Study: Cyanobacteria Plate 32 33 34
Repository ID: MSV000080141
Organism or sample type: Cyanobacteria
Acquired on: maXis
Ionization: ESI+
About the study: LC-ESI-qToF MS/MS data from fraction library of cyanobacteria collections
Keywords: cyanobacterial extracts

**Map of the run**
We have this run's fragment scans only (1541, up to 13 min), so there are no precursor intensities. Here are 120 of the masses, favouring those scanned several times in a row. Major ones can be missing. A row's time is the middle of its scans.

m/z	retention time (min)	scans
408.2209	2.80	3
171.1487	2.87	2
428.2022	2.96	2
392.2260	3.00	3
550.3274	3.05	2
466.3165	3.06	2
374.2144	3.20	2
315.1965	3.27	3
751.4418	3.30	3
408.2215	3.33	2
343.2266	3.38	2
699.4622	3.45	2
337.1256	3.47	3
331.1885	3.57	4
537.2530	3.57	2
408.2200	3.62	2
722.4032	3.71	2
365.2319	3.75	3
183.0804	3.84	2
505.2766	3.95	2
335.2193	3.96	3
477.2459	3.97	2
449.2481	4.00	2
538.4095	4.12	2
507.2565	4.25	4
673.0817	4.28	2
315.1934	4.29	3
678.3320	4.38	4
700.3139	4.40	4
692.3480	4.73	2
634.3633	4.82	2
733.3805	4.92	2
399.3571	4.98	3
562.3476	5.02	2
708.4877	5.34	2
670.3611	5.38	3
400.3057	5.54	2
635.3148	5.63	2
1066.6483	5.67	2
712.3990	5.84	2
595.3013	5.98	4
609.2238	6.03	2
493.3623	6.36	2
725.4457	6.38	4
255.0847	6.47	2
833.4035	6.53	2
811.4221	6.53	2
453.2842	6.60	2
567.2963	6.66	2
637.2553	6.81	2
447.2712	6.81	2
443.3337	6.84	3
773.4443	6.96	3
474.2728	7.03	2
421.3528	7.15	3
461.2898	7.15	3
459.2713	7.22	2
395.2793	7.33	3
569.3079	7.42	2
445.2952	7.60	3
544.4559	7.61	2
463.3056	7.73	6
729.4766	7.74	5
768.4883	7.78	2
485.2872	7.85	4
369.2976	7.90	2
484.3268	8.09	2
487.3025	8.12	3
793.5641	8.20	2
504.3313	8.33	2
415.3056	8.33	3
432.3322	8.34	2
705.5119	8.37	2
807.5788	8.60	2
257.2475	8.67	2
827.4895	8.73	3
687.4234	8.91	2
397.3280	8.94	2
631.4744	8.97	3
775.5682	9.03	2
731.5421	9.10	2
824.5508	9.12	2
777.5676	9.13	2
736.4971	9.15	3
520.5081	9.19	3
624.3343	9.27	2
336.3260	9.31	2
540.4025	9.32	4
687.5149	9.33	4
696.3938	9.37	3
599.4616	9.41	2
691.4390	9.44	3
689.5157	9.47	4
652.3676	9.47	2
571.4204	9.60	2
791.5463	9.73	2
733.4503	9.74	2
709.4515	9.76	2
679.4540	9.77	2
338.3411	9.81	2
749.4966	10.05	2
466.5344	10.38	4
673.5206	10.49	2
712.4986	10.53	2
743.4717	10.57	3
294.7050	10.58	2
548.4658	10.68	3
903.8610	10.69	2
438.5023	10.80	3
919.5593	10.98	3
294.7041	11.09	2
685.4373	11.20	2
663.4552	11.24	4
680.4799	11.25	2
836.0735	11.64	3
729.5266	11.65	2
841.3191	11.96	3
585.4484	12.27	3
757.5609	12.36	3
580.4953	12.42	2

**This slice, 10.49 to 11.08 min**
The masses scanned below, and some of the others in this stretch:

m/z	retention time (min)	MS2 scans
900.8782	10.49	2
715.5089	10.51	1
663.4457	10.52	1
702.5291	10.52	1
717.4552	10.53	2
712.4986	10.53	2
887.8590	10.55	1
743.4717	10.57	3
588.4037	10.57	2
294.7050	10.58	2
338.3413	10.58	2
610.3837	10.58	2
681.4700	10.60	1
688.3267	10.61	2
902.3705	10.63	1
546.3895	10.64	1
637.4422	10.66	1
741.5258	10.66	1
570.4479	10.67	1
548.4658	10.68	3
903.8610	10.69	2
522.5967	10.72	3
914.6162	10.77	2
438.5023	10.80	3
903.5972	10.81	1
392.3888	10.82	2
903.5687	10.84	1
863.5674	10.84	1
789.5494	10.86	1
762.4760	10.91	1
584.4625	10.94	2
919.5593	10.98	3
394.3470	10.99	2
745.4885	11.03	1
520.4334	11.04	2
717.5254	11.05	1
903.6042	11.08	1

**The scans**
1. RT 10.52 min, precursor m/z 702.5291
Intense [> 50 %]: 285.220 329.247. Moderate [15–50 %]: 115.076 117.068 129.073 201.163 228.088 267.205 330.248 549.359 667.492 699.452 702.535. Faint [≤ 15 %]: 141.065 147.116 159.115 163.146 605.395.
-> Mass differences fit H2O + NH3 to 667.492. Small ions: 147.116 C11H15+.

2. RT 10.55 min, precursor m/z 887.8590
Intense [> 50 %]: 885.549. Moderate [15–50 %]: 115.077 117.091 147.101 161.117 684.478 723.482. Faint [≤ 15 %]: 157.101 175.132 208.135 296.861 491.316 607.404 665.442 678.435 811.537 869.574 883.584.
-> Small ions: 157.101 C12H13+, 117.091 C6H13O2+.

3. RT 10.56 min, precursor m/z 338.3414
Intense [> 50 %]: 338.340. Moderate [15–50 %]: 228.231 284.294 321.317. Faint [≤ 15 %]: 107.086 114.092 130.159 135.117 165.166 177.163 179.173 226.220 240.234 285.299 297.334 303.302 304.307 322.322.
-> Tentatively the lipid FA 22:1 amide (C22H43NO, [M+H]+).
Assigned peaks: m/z 107.086 C8H11+; m/z 114.092 C6H12NO+; m/z 130.159 C8H20N+; m/z 135.117 C10H15+; m/z 177.163 C13H21+; m/z 228.231 C14H30NO+; m/z 240.234 C15H30NO+ loss of C7H14; m/z 284.294 C18H38NO+ loss of C4H6; m/z 338.340 precursor

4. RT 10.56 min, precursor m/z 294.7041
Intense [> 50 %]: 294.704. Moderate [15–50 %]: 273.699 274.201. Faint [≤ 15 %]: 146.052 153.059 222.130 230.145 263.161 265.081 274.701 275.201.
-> Likely inorganic or metal-containing ion. This scan alone may not settle the call.

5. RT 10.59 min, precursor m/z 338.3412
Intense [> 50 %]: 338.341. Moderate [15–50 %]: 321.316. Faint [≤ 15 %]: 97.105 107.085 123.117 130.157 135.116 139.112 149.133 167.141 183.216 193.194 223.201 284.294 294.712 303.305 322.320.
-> C22H44NO+; most likely C22H43NO as [M+H]+. No structure assigned.
Chance of each structure for C22H43NO [M+H]+: 0.14 1-aminodocos-13-en-5-one, CCCCCCCCC=CCCCCCCCC(=O)CCCCN; 0.86 something else
Assigned peaks: m/z 107.085 C8H11+; m/z 123.117 C9H15+; m/z 135.116 C10H15+; m/z 139.112 C9H15O+; m/z 149.133 C11H17+; m/z 193.194 C14H25+; m/z 284.294 C18H38NO+ loss of C4H6; m/z 303.305 C22H39+ loss of H2O + NH3; m/z 321.316 C22H41O+ loss of NH3; m/z 338.341 precursor

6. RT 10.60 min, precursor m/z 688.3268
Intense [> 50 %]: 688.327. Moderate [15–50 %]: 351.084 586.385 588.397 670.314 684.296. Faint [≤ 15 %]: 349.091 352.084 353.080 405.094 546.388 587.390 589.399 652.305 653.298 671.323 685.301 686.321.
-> Mass differences fit H2O to 670.314, 2 H2O to 652.305.

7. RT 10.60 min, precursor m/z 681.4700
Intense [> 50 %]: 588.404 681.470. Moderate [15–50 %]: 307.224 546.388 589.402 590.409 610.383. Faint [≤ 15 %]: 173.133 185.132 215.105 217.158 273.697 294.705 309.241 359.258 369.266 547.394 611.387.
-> Mass differences fit C3H9NO2 to 590.409. Small ions: 173.133 C13H17+.

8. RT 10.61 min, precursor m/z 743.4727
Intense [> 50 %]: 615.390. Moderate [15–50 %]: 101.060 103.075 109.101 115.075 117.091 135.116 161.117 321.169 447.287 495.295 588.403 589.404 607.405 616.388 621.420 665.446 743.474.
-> Small ions: 109.101 C8H13+, 101.060 C5H9O2+.

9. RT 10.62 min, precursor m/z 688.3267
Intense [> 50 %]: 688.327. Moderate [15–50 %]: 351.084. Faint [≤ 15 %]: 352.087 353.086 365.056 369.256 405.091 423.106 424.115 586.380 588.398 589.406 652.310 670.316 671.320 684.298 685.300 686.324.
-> Mass differences fit H2O to 670.316.

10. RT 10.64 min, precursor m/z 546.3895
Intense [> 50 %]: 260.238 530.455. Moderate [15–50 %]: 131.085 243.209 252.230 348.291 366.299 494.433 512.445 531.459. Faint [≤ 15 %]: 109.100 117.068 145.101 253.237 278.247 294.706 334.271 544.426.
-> Small ions: 145.101 C11H13+, 131.085 C10H11+.

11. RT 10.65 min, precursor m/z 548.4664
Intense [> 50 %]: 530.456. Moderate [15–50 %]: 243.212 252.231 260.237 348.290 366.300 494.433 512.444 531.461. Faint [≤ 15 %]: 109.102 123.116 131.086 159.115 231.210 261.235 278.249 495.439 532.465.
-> Tentatively the lipid Cer 34:4;O3 (C34H61NO4, [M+H]+).
Assigned peaks: m/z 109.102 C8H13+; m/z 123.116 C9H15+; m/z 131.086 C10H11+; m/z 231.210 C17H27+; m/z 243.212 C18H27+; m/z 252.231 C16H30NO+; m/z 260.237 C18H30N+; m/z 278.249 C18H32NO+; m/z 348.290 C22H38NO2+; m/z 366.300 C22H40NO3+; m/z 494.433 C34H56NO+ loss of 3 H2O; m/z 512.444 C34H58NO2+ loss of 2 H2O; m/z 530.456 C34H60NO3+ loss of H2O

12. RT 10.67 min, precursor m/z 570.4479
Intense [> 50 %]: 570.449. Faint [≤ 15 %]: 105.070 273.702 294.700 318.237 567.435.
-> Appears at about the same time as scan 11, and together they fit one molecule, C34H61NO4, as [M+H]+ there and [M+Na]+ here. So this ion is probably C34H61NNaO4+.

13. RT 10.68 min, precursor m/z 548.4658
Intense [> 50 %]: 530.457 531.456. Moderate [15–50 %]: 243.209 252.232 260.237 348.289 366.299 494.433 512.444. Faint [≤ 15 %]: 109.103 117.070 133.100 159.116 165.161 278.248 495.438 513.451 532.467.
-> Tentatively the lipid Cer 34:4;O3 (C34H61NO4, [M+H]+).
Assigned peaks: m/z 117.070 C9H9+; m/z 133.100 C10H13+; m/z 243.209 C18H27+; m/z 252.232 C16H30NO+; m/z 260.237 C18H30N+; m/z 278.248 C18H32NO+; m/z 348.289 C22H38NO2+; m/z 366.299 C22H40NO3+; m/z 495.438 C31H59O4+ loss of C3H3N; m/z 512.444 C34H58NO2+ loss of 2 H2O; m/z 513.451 C34H59NO2+•; m/z 530.457 C34H60NO3+ loss of H2O

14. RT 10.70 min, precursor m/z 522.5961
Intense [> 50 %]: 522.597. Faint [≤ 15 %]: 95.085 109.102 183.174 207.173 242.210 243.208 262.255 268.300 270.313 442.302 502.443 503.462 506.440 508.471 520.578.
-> Ion formula probably C36H76N+.

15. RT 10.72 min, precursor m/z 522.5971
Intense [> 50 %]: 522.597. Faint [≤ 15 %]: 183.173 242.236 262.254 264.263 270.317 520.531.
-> Composition C36H76N+; not identified further.

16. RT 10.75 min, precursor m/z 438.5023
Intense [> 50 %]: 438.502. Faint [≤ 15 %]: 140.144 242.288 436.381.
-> Ion formula probably C30H64N+.

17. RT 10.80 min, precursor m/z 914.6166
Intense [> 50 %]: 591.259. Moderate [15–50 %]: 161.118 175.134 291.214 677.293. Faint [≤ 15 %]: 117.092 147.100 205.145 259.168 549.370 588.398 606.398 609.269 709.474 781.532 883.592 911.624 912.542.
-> Small ions: 161.118 C8H17O3+.

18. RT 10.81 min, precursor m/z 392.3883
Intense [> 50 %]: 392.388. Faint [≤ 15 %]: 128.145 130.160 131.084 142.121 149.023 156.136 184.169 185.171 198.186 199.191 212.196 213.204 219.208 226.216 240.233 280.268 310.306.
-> Tentatively N-octyloctadeca-9,12-dienamide, CCCCCC=CCC=CCCCCCCCC(=O)NCCCCCCCC or a related isomer (C26H49NO, [M+H]+).

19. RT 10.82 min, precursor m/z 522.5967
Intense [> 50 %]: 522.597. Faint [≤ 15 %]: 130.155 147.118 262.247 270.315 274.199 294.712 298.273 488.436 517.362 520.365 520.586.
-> Ion formula probably C36H76N+.

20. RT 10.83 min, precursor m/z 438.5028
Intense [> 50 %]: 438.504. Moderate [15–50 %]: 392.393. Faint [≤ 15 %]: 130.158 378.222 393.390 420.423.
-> Ion formula probably C30H64N+.

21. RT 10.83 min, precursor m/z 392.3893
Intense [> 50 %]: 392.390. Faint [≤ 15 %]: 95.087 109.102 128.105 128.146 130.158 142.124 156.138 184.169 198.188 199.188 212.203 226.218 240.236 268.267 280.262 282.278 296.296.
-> C26H50NO+; most likely C26H49NO as [M+H]+. No structure assigned. This scan alone may not settle the call.
Chance of each structure for C26H49NO [M+H]+: 0.30 N-octyloctadeca-9,12-dienamide, CCCCCC=CCC=CCCCCCCCC(=O)NCCCCCCCC; 0.10 N,N-dibutyloctadeca-9,12-dienamide, CCCCCC=CCC=CCCCCCCCC(=O)N(CCCC)CCCC; 0.60 something else
Assigned peaks: m/z 109.102 C8H13+; m/z 130.158 C8H20N+; m/z 156.138 C9H18NO+; m/z 184.169 C11H22NO+; m/z 226.218 C14H28NO+; m/z 280.262 C18H34NO+; m/z 282.278 C18H36NO+; m/z 296.296 C19H38NO+ loss of C7H12; m/z 392.390 precursor

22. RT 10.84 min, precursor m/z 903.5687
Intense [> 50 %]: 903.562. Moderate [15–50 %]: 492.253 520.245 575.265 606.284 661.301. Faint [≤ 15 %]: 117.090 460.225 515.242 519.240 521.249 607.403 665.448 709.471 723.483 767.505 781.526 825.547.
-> Ion formula probably C55H75N4O7+. Class: Tetrapyrroles and derivatives. This scan alone may not settle the call.
Assigned peaks: m/z 492.253 C33H34NO3+; m/z 521.249 C29H35N3O6+•; m/z 575.265 C35H35N4O4+; m/z 606.284 C38H40NO6+; m/z 661.301 C39H41N4O6+; m/z 903.562 precursor

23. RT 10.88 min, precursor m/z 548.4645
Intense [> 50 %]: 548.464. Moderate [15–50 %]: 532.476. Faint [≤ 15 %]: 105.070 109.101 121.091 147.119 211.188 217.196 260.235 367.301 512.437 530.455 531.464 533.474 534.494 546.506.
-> Composition C32H63NNaO4+; not identified further. This ion alone may not settle the call.

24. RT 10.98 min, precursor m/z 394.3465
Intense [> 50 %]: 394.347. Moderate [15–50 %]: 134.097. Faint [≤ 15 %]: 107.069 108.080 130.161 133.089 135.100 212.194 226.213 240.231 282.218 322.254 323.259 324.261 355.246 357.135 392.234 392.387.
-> Likely DODPA, CC(C)(C)CC(C)(C)c1ccc(Nc2ccc(C(C)(C)CC(C)(C)C)cc2)cc1 (C28H43N, [M+H]+). Class: Benzene and substituted derivatives. This scan alone may not settle the call.
Chance of each structure for C28H43N [M+H]+: 0.76 DODPA, CC(C)(C)CC(C)(C)c1ccc(Nc2ccc(C(C)(C)CC(C)(C)C)cc2)cc1; 0.07 CCC(C)CC(C)(C)c1ccc(Nc2ccc(C(C)(C)CC(C)(C)C)cc2)cc1; 0.17 something else
Assigned peaks: m/z 108.080 C7H10N+; m/z 134.097 C9H12N+; m/z 322.254 C23H32N+ from *C(C)(C)c1ccc(Nc2ccc(C(C)(C)CC(C)(C)C)cc2)cc1; m/z 323.259 C23H33N+•; m/z 394.347 precursor

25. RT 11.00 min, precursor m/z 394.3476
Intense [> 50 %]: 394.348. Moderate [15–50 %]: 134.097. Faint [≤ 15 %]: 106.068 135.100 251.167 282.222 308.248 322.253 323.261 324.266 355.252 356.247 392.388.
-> Tentatively DODPA, CC(C)(C)CC(C)(C)c1ccc(Nc2ccc(C(C)(C)CC(C)(C)C)cc2)cc1 (C28H43N, [M+H]+). Class: Benzene and substituted derivatives.
Chance of each structure for C28H43N [M+H]+: 0.69 DODPA, CC(C)(C)CC(C)(C)c1ccc(Nc2ccc(C(C)(C)CC(C)(C)C)cc2)cc1; 0.12 CCCCCC(C)(C)c1ccc(Nc2ccc(C(C)(C)CCCCC)cc2)cc1; 0.04 CCC(C)(C)C(C)(C)c1ccc(Nc2ccc(C(C)(C)C(C)(C)CC)cc2)cc1; 0.15 something else
Assigned peaks: m/z 134.097 C9H12N+; m/z 322.253 C23H32N+ loss of C5H12; m/z 323.261 C23H33N+•; m/z 394.348 precursor

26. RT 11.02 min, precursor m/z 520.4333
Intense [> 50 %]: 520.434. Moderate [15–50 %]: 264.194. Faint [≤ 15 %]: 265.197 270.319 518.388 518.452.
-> Ion formula probably C30H59NNaO4+.

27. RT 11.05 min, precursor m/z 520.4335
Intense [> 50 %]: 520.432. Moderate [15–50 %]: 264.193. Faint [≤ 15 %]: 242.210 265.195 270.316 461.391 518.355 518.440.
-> C30H59NNaO4+; most likely C30H59NO4 as [M+Na]+. No structure assigned.
Assigned peaks: m/z 242.210 C14H28NO2+; m/z 264.193 C14H27NNaO2+; m/z 270.316 C18H40N+; m/z 520.432 precursor

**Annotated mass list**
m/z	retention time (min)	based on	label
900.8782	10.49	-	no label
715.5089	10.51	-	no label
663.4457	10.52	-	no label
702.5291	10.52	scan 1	no label
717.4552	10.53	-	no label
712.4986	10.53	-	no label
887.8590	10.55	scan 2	no label
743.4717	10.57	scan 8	no label
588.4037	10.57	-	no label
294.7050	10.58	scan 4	probably an inorganic or metal-containing ion
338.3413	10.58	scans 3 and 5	tentatively FA 22:1 amide, C22H43NO [M+H]+, usually a lab contaminant
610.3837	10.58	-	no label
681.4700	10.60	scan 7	no label
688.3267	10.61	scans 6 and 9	no label
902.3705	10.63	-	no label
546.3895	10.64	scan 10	no label
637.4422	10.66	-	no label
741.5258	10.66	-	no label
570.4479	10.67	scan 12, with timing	probably [M+Na]+ of the molecule that gives 548.4658 (tentatively Cer 34:4;O3)
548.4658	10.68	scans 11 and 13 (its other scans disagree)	tentatively Cer 34:4;O3, C34H61NO4 [M+H]+
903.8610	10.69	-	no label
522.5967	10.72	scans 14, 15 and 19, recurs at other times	tentatively C36H76N+ (perhaps background, or a peak's tail)
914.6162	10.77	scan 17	no label
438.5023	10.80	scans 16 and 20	tentatively C30H64N+
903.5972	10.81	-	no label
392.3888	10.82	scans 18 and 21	tentatively N-octyloctadeca-9,12-dienamide or an isomer, C26H49NO [M+H]+
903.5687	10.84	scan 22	tentatively C55H75N4O7+
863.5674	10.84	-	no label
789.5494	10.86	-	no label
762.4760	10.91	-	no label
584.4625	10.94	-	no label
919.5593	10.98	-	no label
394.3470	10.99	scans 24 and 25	likely DODPA, C28H43N [M+H]+, usually a lab contaminant
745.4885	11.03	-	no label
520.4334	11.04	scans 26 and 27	probably C30H59NO4 [M+Na]+
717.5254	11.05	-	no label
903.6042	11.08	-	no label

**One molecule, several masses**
- At 10.68 min, 2 masses probably come from one molecule, tentatively Cer 34:4;O3 (C34H61NO4): 548.4658 [M+H]+ and 570.4479 [M+Na]+.